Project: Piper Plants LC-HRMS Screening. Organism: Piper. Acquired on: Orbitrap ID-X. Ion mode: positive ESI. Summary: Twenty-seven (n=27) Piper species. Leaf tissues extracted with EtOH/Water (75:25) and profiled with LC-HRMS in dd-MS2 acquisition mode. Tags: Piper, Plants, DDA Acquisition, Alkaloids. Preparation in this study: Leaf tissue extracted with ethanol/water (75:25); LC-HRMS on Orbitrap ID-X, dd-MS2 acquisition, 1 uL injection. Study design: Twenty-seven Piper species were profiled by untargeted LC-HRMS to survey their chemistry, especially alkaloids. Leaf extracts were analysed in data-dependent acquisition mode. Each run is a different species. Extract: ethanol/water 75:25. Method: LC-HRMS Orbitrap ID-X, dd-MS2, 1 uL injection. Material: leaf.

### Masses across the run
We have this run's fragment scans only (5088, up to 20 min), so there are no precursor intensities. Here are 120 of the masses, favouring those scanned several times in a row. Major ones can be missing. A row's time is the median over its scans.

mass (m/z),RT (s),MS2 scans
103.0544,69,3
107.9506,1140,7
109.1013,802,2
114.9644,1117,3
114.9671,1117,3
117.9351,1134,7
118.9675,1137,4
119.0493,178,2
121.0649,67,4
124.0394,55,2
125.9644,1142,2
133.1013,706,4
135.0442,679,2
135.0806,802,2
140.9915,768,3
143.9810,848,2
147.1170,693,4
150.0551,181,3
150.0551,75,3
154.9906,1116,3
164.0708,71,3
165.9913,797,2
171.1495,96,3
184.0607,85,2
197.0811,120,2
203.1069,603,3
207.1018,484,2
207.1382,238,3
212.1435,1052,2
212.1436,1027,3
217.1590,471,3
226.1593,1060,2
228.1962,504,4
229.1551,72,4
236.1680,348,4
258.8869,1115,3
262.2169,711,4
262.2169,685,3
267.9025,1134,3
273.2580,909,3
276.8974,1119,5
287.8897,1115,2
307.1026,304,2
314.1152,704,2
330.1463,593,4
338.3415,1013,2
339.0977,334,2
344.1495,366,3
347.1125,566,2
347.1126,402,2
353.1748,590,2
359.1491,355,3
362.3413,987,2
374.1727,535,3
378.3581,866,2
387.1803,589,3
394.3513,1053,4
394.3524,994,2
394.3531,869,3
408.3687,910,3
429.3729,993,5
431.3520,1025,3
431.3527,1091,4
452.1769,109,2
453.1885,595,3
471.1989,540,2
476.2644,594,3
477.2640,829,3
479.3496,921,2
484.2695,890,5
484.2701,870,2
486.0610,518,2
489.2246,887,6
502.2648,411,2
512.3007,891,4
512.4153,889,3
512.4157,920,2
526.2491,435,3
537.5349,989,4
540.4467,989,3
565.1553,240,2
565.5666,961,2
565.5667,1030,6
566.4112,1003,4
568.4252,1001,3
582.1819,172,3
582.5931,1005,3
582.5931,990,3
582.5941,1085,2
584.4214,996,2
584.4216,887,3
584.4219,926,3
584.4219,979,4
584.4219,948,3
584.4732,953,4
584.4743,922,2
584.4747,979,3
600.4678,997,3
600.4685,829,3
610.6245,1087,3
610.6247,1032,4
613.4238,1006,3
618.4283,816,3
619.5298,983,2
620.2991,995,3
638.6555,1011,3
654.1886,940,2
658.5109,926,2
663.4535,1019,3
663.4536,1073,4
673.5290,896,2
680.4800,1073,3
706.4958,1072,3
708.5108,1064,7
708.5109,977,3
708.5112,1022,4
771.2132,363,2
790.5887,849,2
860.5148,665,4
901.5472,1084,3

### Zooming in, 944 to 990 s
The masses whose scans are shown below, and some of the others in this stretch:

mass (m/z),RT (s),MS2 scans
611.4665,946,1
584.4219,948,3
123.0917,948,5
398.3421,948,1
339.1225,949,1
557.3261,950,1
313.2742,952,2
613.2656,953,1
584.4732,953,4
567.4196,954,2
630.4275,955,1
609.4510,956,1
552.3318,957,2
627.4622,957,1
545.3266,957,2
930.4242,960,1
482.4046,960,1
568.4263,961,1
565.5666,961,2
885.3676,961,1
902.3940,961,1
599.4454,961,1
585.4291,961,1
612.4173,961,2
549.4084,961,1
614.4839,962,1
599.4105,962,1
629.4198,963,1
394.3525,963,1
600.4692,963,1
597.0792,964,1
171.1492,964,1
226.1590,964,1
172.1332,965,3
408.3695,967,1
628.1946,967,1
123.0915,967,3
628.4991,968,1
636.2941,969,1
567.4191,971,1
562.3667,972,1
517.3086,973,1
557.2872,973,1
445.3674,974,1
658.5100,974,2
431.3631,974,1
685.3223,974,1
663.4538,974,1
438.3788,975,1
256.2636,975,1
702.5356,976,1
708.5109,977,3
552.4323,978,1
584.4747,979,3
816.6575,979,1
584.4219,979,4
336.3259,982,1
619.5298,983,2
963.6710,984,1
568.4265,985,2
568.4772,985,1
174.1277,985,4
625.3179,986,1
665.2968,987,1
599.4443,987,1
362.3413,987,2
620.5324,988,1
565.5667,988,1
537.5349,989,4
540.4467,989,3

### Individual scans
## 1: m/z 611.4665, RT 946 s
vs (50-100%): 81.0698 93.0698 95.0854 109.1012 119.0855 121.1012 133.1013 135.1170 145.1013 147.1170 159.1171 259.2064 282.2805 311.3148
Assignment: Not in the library, but it fragments like DG 36:6 offset by -2.0157 = -H2. So [M+H]+ of C39H62O5. Suggests two fewer hydrogens (one more ring or double bond). The scaffold is a hypothesis.
Peak formulas, by exact mass: 81.0698 C6H9+; 93.0698 C7H9+; 95.0854 C7H11+; 109.1012 C8H13+; 119.0855 C9H11+; 121.1012 C9H13+; 133.1013 C10H13+; 135.1170 C10H15+; 145.1013 C11H13+; 147.1170 C11H15+; 159.1171 C12H15+; 259.2064 C18H27O+

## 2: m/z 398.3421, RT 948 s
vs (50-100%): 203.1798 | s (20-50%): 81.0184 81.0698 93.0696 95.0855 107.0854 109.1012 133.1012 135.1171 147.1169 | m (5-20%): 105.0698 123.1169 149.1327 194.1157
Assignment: Ion formula C27H44NO+; adduct and structure open.
Peak formulas, by exact mass: 81.0698 C6H9+; 93.0696 C7H9+; 95.0855 C7H11+; 105.0698 C8H9+; 107.0854 C8H11+; 109.1012 C8H13+; 123.1169 C9H15+; 133.1012 C10H13+; 135.1171 C10H15+; 147.1169 C11H15+; 149.1327 C11H17+; 203.1798 C15H23+ (C12H21NO lost)

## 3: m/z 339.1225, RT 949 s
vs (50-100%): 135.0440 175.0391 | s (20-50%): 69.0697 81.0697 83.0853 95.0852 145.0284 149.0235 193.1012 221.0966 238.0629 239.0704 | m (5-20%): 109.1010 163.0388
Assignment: Ion formula probably C20H19O5+.
Peak formulas, by exact mass: 69.0697 C5H9+; 81.0697 C6H9+; 83.0853 C6H11+; 95.0852 C7H11+; 109.1010 C8H13+; 135.0440 C8H7O2+; 145.0284 C9H5O2+ (C11H14O3 lost); 149.0235 C8H5O3+ (C12H14O2 lost); 163.0388 C9H7O3+ (C11H12O2 lost); 175.0391 C10H7O3+ (C10H12O2 lost); 193.1012 C15H13+ (C5H6O5 lost); 221.0966 C16H13O+ (C4H6O4 lost); 238.0629 C15H10O3+•; 239.0704 C15H11O3+ (C5H8O2 lost)

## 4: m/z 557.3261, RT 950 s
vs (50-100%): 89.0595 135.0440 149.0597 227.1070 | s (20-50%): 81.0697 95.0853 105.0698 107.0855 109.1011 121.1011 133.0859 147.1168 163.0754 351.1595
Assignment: Fragments with one fitting formula: 147.1168 C11H15+, 133.0859 C6H13O3+, 121.1011 C9H13+, 109.1011 C8H13+, 107.0855 C8H11+, 105.0698 C8H9+, 95.0853 C7H11+, 89.0595 C4H9O2+, 81.0697 C6H9+.

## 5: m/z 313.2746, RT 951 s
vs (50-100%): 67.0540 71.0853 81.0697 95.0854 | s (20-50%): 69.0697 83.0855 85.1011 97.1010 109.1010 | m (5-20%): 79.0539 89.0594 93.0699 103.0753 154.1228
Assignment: Ion formula C19H37O3+; adduct and structure open. Class: Glycerolipids.
Peak formulas, by exact mass: 67.0540 C5H7+; 69.0697 C5H9+; 71.0853 C5H11+; 79.0539 C6H7+; 81.0697 C6H9+; 83.0855 C6H11+; 85.1011 C6H13+; 93.0699 C7H9+; 95.0854 C7H11+; 97.1010 C7H13+; 103.0753 C5H11O2+; 109.1010 C8H13+

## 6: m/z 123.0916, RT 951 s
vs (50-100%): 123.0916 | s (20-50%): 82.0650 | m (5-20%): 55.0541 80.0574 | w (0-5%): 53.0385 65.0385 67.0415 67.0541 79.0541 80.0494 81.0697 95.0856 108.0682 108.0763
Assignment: [M+H]+ of C7H10N2. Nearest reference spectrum 2,3,5-Trimethylpyrazine, Cc1cnc(C)c(C)n1; the fit is partial, so an isomer is as likely. Class: Diazines.
Peak formulas, by exact mass: 53.0385 C4H5+ (C3H6N2 lost); 55.0541 C4H7+ (C3H4N2 lost); 80.0494 C5H6N+ (C2H5N lost); 82.0650 C5H8N+ (C2H3N lost); 123.0916 precursor

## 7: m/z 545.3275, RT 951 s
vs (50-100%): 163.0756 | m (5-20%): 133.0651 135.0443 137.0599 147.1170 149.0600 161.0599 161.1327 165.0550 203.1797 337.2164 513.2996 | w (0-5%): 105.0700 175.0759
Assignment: Formula candidates: C35H45O5+ 0.53. Assuming C35H45O5+: assigned ions: 513.2996 C34H41O4+, 337.2164 C23H29O2+, 203.1797 C15H23+, 175.0759 C11H11O2+, 165.0550 C9H9O3+, 163.0756 C10H11O2+, 161.1327 C12H17+, 161.0599 C10H9O2+, 149.0600 C9H9O2+, 147.1170 C11H15+, 137.0599 C8H9O2+, 135.0443 C8H7O2+, 133.0651 C9H9O+, 105.0700 C8H9+.

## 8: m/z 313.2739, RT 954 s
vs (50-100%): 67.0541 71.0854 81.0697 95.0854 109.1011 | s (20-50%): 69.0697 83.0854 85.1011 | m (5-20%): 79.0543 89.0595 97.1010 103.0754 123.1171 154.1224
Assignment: Ion formula C19H37O3+; adduct and structure open. Class: Glycerolipids.
Peak formulas, by exact mass: 67.0541 C5H7+; 69.0697 C5H9+; 71.0854 C5H11+; 79.0543 C6H7+; 81.0697 C6H9+; 83.0854 C6H11+; 85.1011 C6H13+; 95.0854 C7H11+; 97.1010 C7H13+; 103.0754 C5H11O2+; 109.1011 C8H13+; 123.1171 C9H15+ (C10H22O3 lost)

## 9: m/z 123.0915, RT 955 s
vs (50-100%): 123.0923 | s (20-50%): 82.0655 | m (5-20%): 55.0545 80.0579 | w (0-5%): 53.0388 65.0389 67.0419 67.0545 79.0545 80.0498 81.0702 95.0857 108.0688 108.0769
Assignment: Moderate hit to 2,3,5-Trimethylpyrazine, Cc1cnc(C)c(C)n1; C7H10N2 as [M+H]+. The formula is firmer than the structure. (Organoheterocyclic compounds > Diazines).
Peak formulas, by exact mass: 53.0388 C4H5+ (C3H6N2 lost); 55.0545 C4H7+ (C3H4N2 lost); 80.0498 C5H6N+ (C2H5N lost); 82.0655 C5H8N+ (C2H3N lost); 123.0923 precursor

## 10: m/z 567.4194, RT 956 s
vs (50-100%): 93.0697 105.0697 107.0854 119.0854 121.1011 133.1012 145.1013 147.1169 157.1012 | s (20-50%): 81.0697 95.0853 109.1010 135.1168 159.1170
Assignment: Ion formula C40H55O2+; adduct and structure open. Class: Prenol lipids.
Peak formulas, by exact mass: 81.0697 C6H9+; 93.0697 C7H9+; 95.0853 C7H11+; 105.0697 C8H9+; 107.0854 C8H11+; 109.1010 C8H13+; 119.0854 C9H11+; 121.1011 C9H13+; 133.1012 C10H13+; 135.1168 C10H15+; 145.1013 C11H13+; 147.1169 C11H15+; 157.1012 C12H13+; 159.1170 C12H15+

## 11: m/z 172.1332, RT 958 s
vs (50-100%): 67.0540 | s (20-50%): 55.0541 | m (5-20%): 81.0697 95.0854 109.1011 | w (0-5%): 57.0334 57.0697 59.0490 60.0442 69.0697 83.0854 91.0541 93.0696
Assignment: Ion formula C9H18NO2+; adduct and structure open.
Peak formulas, by exact mass: 55.0541 C4H7+ (C5H11NO2 lost); 67.0540 C5H7+ (C4H11NO2 lost); 81.0697 C6H9+ (C3H9NO2 lost); 95.0854 C7H11+ (C2H7NO2 lost); 109.1011 C8H13+ (CH5NO2 lost)

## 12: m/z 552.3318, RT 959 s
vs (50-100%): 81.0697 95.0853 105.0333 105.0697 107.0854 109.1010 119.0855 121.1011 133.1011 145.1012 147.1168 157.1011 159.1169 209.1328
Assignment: Likely formula C33H42O6 ([M+NH4]+, ion C33H46NO6+).
Peak formulas, by exact mass: 81.0697 C6H9+; 95.0853 C7H11+; 105.0333 C7H5O+; 105.0697 C8H9+; 107.0854 C8H11+; 109.1010 C8H13+; 119.0855 C9H11+; 121.1011 C9H13+; 133.1011 C10H13+; 145.1012 C11H13+; 147.1168 C11H15+; 157.1011 C12H13+; 159.1169 C12H15+; 209.1328 C16H17+

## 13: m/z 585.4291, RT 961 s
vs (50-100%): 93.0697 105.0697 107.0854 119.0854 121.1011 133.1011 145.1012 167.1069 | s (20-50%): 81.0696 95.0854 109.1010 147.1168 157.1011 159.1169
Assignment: Tentative: Antheraxanthin (C40H56O3, [M+H]+), CC(C=CC=C(C)C=CC1=C(C)CC(O)CC1(C)C)=CC=CC=C(C)C=CC=C(C)C=CC12OC1(C)CC(O)CC2(C)C, or a close isomer. Compound class: Lipids and lipid-like molecules > Prenol lipids.
Peak formulas, by exact mass: 93.0697 C7H9+; 95.0854 C7H11+; 105.0697 C8H9+; 107.0854 C8H11+; 109.1010 C8H13+; 119.0854 C9H11+; 121.1011 C9H13+; 133.1011 C10H13+; 145.1012 C11H13+; 147.1168 C11H15+; 157.1011 C12H13+; 159.1169 C12H15+

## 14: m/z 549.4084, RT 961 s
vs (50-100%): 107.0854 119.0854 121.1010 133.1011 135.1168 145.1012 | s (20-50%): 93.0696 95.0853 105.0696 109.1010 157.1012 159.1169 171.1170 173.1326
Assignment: Elutes with scan 13, and together they fit one molecule, C40H56O3, as [M+H]+ there and [M+H-2H2O]+ here. That would make the ion C40H53O+.
Peak formulas, by exact mass: 93.0696 C7H9+; 95.0853 C7H11+; 105.0696 C8H9+; 107.0854 C8H11+; 109.1010 C8H13+; 119.0854 C9H11+; 121.1010 C9H13+; 133.1011 C10H13+; 135.1168 C10H15+; 145.1012 C11H13+; 157.1012 C12H13+; 159.1169 C12H15+; 171.1170 C13H15+; 173.1326 C13H17+

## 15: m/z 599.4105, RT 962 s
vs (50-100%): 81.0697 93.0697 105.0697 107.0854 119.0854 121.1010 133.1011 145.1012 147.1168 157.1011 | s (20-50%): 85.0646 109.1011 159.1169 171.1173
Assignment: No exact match. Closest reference: Astaxanthin, CC(C=CC=C(C)C=CC1C(C)C(=O)C(=O)CC1(C)C)=CC=CC=C(C)C=CC=C(C)C=CC1C(C)C(=O)C(=O)CC1(C)C ([M+H]+ 597.3938), shifted by +2.0157 (+H2). Ion C40H55O4+, neutral C40H54O4. Likely change: two more hydrogens (a reduced form). The link is tentative.
Peak formulas, by exact mass: 81.0697 C6H9+; 93.0697 C7H9+; 105.0697 C8H9+; 107.0854 C8H11+; 109.1011 C8H13+; 119.0854 C9H11+; 121.1010 C9H13+; 133.1011 C10H13+; 145.1012 C11H13+; 147.1168 C11H15+; 157.1011 C12H13+; 159.1169 C12H15+; 171.1173 C13H15+

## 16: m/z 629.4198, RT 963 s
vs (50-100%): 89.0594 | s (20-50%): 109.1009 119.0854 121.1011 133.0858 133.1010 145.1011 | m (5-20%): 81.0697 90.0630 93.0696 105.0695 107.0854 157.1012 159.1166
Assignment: Fragments with one fitting formula: 159.1166 C12H15+, 157.1012 C12H13+, 145.1011 C11H13+, 133.1010 C10H13+, 133.0858 C6H13O3+, 121.1011 C9H13+, 119.0854 C9H11+, 109.1009 C8H13+, 107.0854 C8H11+, 105.0695 C8H9+, 93.0696 C7H9+, 89.0594 C4H9O2+, 81.0697 C6H9+.

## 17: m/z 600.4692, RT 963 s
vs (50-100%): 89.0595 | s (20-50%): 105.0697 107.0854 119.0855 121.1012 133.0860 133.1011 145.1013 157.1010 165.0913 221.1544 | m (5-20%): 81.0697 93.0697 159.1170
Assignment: Likely Polidocanol, CCCCCCCCCCCCOCCOCCOCCOCCOCCOCCOCCOCCOCCO or a close isomer (C30H62O10, [M+NH4]+). A better scan would help confirm this.
Peak formulas, by exact mass: 81.0697 C6H9+; 89.0595 C4H9O2+; 93.0697 C7H9+; 105.0697 C8H9+; 107.0854 C8H11+; 119.0855 C9H11+; 121.1012 C9H13+; 133.0860 C6H13O3+; 133.1011 C10H13+; 145.1013 C11H13+; 157.1010 C12H13+; 159.1170 C12H15+; 165.0913 C10H13O2+; 221.1544 C14H21O2+

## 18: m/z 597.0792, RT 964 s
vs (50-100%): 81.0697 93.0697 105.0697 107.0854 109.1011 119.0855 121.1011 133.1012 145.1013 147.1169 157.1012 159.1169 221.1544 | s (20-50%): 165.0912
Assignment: Formula candidates: C17H25O23+ 0.83. Top candidate: [M+H]+ of C17H24O23. Assuming C17H25O23+: fragment formulas: 165.0912 C10H13O2+, 145.1013 C11H13+, 133.1012 C10H13+, 121.1011 C9H13+, 119.0855 C9H11+, 109.1011 C8H13+, 107.0854 C8H11+, 105.0697 C8H9+, 93.0697 C7H9+, 81.0697 C6H9+.

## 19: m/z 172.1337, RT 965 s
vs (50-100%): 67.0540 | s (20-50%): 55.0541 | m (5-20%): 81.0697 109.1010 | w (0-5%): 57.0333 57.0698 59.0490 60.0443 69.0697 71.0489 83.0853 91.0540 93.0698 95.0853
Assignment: Ion formula C9H18NO2+; adduct and structure open.
Peak formulas, by exact mass: 55.0541 C4H7+ (C5H11NO2 lost); 67.0540 C5H7+ (C4H11NO2 lost); 81.0697 C6H9+ (C3H9NO2 lost); 95.0853 C7H11+ (C2H7NO2 lost); 109.1010 C8H13+ (CH5NO2 lost)

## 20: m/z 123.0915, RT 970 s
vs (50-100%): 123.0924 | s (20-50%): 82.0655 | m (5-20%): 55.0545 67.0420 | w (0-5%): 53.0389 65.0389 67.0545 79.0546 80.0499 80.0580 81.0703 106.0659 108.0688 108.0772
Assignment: [M+H]+ of C7H10N2. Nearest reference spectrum 2,3,5-Trimethylpyrazine, c1(C)ncc(C)nc1C; the fit is partial, so an isomer is as likely. (Diazines).
Peak formulas, by exact mass: 53.0389 C4H5+ (C3H6N2 lost); 55.0545 C4H7+ (C3H4N2 lost); 80.0499 C5H6N+ (C2H5N lost); 82.0655 C5H8N+ (C2H3N lost); 123.0924 precursor

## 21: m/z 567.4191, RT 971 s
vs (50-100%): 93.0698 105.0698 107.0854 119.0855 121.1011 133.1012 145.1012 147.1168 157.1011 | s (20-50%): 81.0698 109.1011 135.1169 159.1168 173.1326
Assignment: Ion formula C40H55O2+; adduct and structure open. Class: Prenol lipids.
Peak formulas, by exact mass: 81.0698 C6H9+; 93.0698 C7H9+; 105.0698 C8H9+; 107.0854 C8H11+; 109.1011 C8H13+; 119.0855 C9H11+; 121.1011 C9H13+; 133.1012 C10H13+; 135.1169 C10H15+; 145.1012 C11H13+; 147.1168 C11H15+; 157.1011 C12H13+; 159.1168 C12H15+; 173.1326 C13H17+

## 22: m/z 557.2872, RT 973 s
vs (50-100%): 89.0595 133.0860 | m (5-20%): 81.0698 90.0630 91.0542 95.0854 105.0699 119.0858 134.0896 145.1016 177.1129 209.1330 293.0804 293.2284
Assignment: Fragments with one fitting formula: 145.1016 C11H13+, 133.0860 C6H13O3+, 119.0858 C9H11+, 105.0699 C8H9+, 95.0854 C7H11+, 91.0542 C7H7+, 89.0595 C4H9O2+, 81.0698 C6H9+.

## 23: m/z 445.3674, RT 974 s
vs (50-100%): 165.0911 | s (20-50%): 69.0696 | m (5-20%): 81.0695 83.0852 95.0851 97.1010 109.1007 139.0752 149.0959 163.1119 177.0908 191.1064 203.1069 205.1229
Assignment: Likely formula C29H48O3 ([M+H]+, ion C29H49O3+). Class: Prenol lipids.
Possible structures for C29H48O3 [M+H]+ (probability): Cc1c(C)c2c(c(C)c1O)CC(=O)C(C)(CCCC(C)CCCC(C)CCCC(C)C)O2: 9%; Cc1c(C)c2c(c(C)c1O)CCC(C)(CCCC(C)CCCC(C)CCCC1(C)CO1)O2 (in silico): 7%; Cc1c(C)c2c(c(C)c1O)CCC(C)(CCCC(C)CCCC(C)CCC1OC1(C)C)O2 (in silico): 3%; not listed: 81%
Peak formulas, by exact mass: 69.0696 C5H9+; 81.0695 C6H9+; 83.0852 C6H11+; 95.0851 C7H11+; 97.1010 C7H13+; 109.1007 C8H13+; 139.0752 C8H11O2+; 149.0959 C10H13O+; 163.1119 C11H15O+; 165.0911 C10H13O2+; 177.0908 C11H13O2+; 191.1064 C12H15O2+; 203.1069 C13H15O2+; 205.1229 C13H17O2+

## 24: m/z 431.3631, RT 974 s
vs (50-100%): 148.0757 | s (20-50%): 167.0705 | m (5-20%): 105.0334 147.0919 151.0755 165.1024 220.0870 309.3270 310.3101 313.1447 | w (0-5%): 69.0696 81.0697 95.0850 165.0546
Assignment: Likely formula C27H46N2O2 ([M+H]+, ion C27H47N2O2+). Class: Benzene and substituted derivatives.
Peak formulas, by exact mass: 105.0334 C7H5O+; 147.0919 C9H11N2+; 148.0757 C9H10NO+; 151.0755 C9H11O2+; 165.1024 C9H13N2O+; 309.3270 C20H41N2+ (C7H6O2 lost); 310.3101 C20H40NO+ (C7H7NO lost)

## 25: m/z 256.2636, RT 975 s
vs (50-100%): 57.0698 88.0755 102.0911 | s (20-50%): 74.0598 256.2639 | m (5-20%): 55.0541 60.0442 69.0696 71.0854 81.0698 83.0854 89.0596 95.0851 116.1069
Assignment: Putatively Palmitamide (C16H33NO, [M+H]+): CCCCCCCCCCCCCCCC(N)=O Branching and double-bond position are not determined by this spectrum. Belongs to Lipids and lipid-like molecules > Fatty Acyls.
Peak formulas, by exact mass: 55.0541 C4H7+; 57.0698 C4H9+ (C12H25NO lost); 69.0696 C5H9+ (C11H25NO lost); 71.0854 C5H11+ (C11H23NO lost); 74.0598 C3H8NO+ (C13H26 lost); 81.0698 C6H9+; 83.0854 C6H11+ (C10H23NO lost); 88.0755 C4H10NO+ (C12H24 lost); 95.0851 C7H11+; 102.0911 C5H12NO+ (C11H22 lost); 116.1069 C6H14NO+ (C10H20 lost); 256.2639 precursor

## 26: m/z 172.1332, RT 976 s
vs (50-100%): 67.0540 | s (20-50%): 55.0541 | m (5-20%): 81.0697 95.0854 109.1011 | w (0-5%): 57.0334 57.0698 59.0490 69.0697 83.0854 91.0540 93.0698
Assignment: Ion formula C9H18NO2+; adduct and structure open.
Peak formulas, by exact mass: 55.0541 C4H7+ (C5H11NO2 lost); 59.0490 C3H7O+ (C6H11NO lost); 67.0540 C5H7+ (C4H11NO2 lost); 81.0697 C6H9+ (C3H9NO2 lost); 95.0854 C7H11+ (C2H7NO2 lost); 109.1011 C8H13+ (CH5NO2 lost)

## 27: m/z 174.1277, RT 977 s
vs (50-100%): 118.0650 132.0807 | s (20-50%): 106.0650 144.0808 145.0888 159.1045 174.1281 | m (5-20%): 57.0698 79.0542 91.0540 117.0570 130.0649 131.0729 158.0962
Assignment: 2,2,4-Trimethyl-1,2-dihydroquinoline, C12H15N, [M+H]+, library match (level 2). SMILES c12ccccc1NC(C)(C)C=C2C. Belongs to Organoheterocyclic compounds / Quinolines and derivatives.
Peak formulas, by exact mass: 57.0698 C4H9+ (C8H7N lost); 79.0542 C6H7+ (C6H9N lost); 91.0540 C7H7+ (C5H9N lost); 106.0650 C7H8N+ (C5H8 lost); 117.0570 C8H7N+•; 118.0650 C8H8N+ (C4H8 lost); 130.0649 C9H8N+ (C3H8 lost); 131.0729 C9H9N+•; 132.0807 C9H10N+ (C3H6 lost); 144.0808 C10H10N+ (C2H6 lost); 145.0888 C10H11N+•; 158.0962 C11H12N+ (CH4 lost); 159.1045 C11H13N+•; 174.1281 precursor

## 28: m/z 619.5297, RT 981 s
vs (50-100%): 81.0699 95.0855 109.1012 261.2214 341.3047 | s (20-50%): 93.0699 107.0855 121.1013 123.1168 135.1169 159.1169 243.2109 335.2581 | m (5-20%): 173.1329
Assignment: Likely formula C39H70O5 ([M+H]+, ion C39H71O5+). Class: Glycerolipids.
Peak formulas, by exact mass: 81.0699 C6H9+; 93.0699 C7H9+; 95.0855 C7H11+; 107.0855 C8H11+; 109.1012 C8H13+; 121.1013 C9H13+; 123.1168 C9H15+; 135.1169 C10H15+; 159.1169 C12H15+; 173.1329 C13H17+; 243.2109 C18H27+; 261.2214 C18H29O+; 335.2581 C21H35O3+; 341.3047 C21H41O3+

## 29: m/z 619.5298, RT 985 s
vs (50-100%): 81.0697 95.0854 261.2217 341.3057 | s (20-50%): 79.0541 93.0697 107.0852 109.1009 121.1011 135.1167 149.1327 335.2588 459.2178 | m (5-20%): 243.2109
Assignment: Likely formula C39H70O5 ([M+H]+, ion C39H71O5+). Class: Glycerolipids.
Peak formulas, by exact mass: 79.0541 C6H7+; 81.0697 C6H9+; 93.0697 C7H9+; 95.0854 C7H11+; 107.0852 C8H11+; 109.1009 C8H13+; 121.1011 C9H13+; 135.1167 C10H15+; 149.1327 C11H17+; 243.2109 C18H27+; 261.2217 C18H29O+; 335.2588 C21H35O3+; 341.3057 C21H41O3+

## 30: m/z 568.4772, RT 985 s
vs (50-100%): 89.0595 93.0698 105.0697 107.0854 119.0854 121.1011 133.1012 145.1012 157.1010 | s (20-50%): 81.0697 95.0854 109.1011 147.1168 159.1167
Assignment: Fragments with one fitting formula: 159.1167 C12H15+, 157.1010 C12H13+, 147.1168 C11H15+, 145.1012 C11H13+, 133.1012 C10H13+, 121.1011 C9H13+, 119.0854 C9H11+, 109.1011 C8H13+, 107.0854 C8H11+, 105.0697 C8H9+, 95.0854 C7H11+, 93.0698 C7H9+, 89.0595 C4H9O2+, 81.0697 C6H9+.

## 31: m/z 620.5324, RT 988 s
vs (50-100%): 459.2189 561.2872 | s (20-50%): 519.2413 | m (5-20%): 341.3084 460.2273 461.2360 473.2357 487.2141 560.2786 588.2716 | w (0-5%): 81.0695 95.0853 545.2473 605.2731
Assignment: Ion formula probably C39H71O5+. The selected precursor is its M+1 isotope peak.

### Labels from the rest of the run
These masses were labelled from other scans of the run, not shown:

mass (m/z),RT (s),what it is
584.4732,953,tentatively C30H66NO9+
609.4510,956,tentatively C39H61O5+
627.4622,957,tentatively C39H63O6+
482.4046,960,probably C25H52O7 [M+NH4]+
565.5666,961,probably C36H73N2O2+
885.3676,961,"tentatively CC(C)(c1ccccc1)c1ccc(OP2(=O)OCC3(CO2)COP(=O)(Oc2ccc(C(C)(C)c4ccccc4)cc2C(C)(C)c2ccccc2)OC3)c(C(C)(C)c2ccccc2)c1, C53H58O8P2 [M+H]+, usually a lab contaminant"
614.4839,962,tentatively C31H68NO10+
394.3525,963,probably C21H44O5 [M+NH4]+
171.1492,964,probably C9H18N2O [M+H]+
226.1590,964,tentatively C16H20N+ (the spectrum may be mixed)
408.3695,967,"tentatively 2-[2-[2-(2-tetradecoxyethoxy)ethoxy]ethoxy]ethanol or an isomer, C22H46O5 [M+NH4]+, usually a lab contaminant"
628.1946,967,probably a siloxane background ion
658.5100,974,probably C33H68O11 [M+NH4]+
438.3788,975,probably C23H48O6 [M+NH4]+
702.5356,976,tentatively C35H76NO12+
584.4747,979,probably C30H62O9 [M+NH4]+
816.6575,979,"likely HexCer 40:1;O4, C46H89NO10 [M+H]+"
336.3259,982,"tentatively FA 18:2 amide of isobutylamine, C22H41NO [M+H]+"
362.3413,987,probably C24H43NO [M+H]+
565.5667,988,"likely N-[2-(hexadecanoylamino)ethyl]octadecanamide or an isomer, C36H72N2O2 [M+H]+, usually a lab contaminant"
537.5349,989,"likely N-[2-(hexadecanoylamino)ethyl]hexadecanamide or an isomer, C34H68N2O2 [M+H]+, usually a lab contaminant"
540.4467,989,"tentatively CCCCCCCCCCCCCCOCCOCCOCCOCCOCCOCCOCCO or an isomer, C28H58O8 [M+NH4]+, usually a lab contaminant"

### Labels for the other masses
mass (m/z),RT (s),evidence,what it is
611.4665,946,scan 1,probably C39H62O5 [M+H]+
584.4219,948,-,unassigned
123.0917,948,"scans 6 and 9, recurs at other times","tentatively 2,3,5-Trimethylpyrazine or an isomer, C7H10N2 [M+H]+ (perhaps background, or a peak's tail)"
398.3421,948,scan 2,C27H44NO+
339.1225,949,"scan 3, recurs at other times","tentatively C20H19O5+ (perhaps background, or a peak's tail)"
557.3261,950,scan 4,unassigned
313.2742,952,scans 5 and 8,C19H37O3+
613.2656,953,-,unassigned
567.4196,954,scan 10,C40H55O2+
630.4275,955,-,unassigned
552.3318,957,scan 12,probably C33H42O6 [M+NH4]+
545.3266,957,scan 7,unassigned
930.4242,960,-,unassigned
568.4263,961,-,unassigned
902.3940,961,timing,"probably [M+NH4]+ of the molecule that gives 885.3676 (C53H58O8P2), usually a lab contaminant"
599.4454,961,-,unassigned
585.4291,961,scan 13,"tentatively Antheraxanthin or an isomer, C40H56O3 [M+H]+"
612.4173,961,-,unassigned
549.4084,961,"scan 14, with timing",probably [M+H-2H2O]+ of the molecule that gives 585.4291 (tentatively Antheraxanthin or an isomer)
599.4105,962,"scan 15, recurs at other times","probably C40H54O4 [M+H]+ (perhaps background, or a peak's tail)"
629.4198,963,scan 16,unassigned
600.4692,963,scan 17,"likely Polidocanol or an isomer, C30H62O10 [M+NH4]+, usually a lab contaminant"
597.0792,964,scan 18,unassigned
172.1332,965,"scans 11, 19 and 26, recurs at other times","C9H18NO2+ (perhaps background, or a peak's tail)"
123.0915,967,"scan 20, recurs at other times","tentatively 2,3,5-Trimethylpyrazine or an isomer, C7H10N2 [M+H]+ (perhaps background, or a peak's tail)"
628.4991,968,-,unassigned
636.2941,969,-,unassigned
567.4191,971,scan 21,C40H55O2+
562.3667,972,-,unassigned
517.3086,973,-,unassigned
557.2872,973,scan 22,unassigned
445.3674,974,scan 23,probably C29H48O3 [M+H]+
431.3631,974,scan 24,probably C27H46N2O2 [M+H]+
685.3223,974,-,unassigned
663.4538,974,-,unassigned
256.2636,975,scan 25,"putatively Palmitamide or an isomer, C16H33NO [M+H]+, usually a lab contaminant"
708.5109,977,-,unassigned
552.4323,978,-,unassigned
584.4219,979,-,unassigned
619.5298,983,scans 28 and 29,probably C39H70O5 [M+H]+
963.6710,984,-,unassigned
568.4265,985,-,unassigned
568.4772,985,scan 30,unassigned
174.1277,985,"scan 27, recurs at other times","putatively 2,2,4-Trimethyl-1,2-dihydroquinoline, C12H15N [M+H]+, usually a lab contaminant (perhaps background, or a peak's tail)"
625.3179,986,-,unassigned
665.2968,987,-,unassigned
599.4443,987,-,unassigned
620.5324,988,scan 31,perhaps an isotope peak of C39H71O5+

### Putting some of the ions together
- At 961 s, 2 masses probably come from one molecule, tentatively CC(C)(c1ccccc1)c1ccc(OP2(=O)OCC3(CO2)COP(=O)(Oc2ccc(C(C)(C)c4ccccc4)cc2C(C)(C)c2ccccc2)OC3)c(C(C)(C)c2ccccc2)c1 (C53H58O8P2), usually a lab contaminant: 885.3676 [M+H]+ and 902.3940 [M+NH4]+.
- At 961 s, 2 masses probably come from one molecule, tentatively Antheraxanthin or an isomer (C40H56O3): 585.4291 [M+H]+ and 549.4084 [M+H-2H2O]+.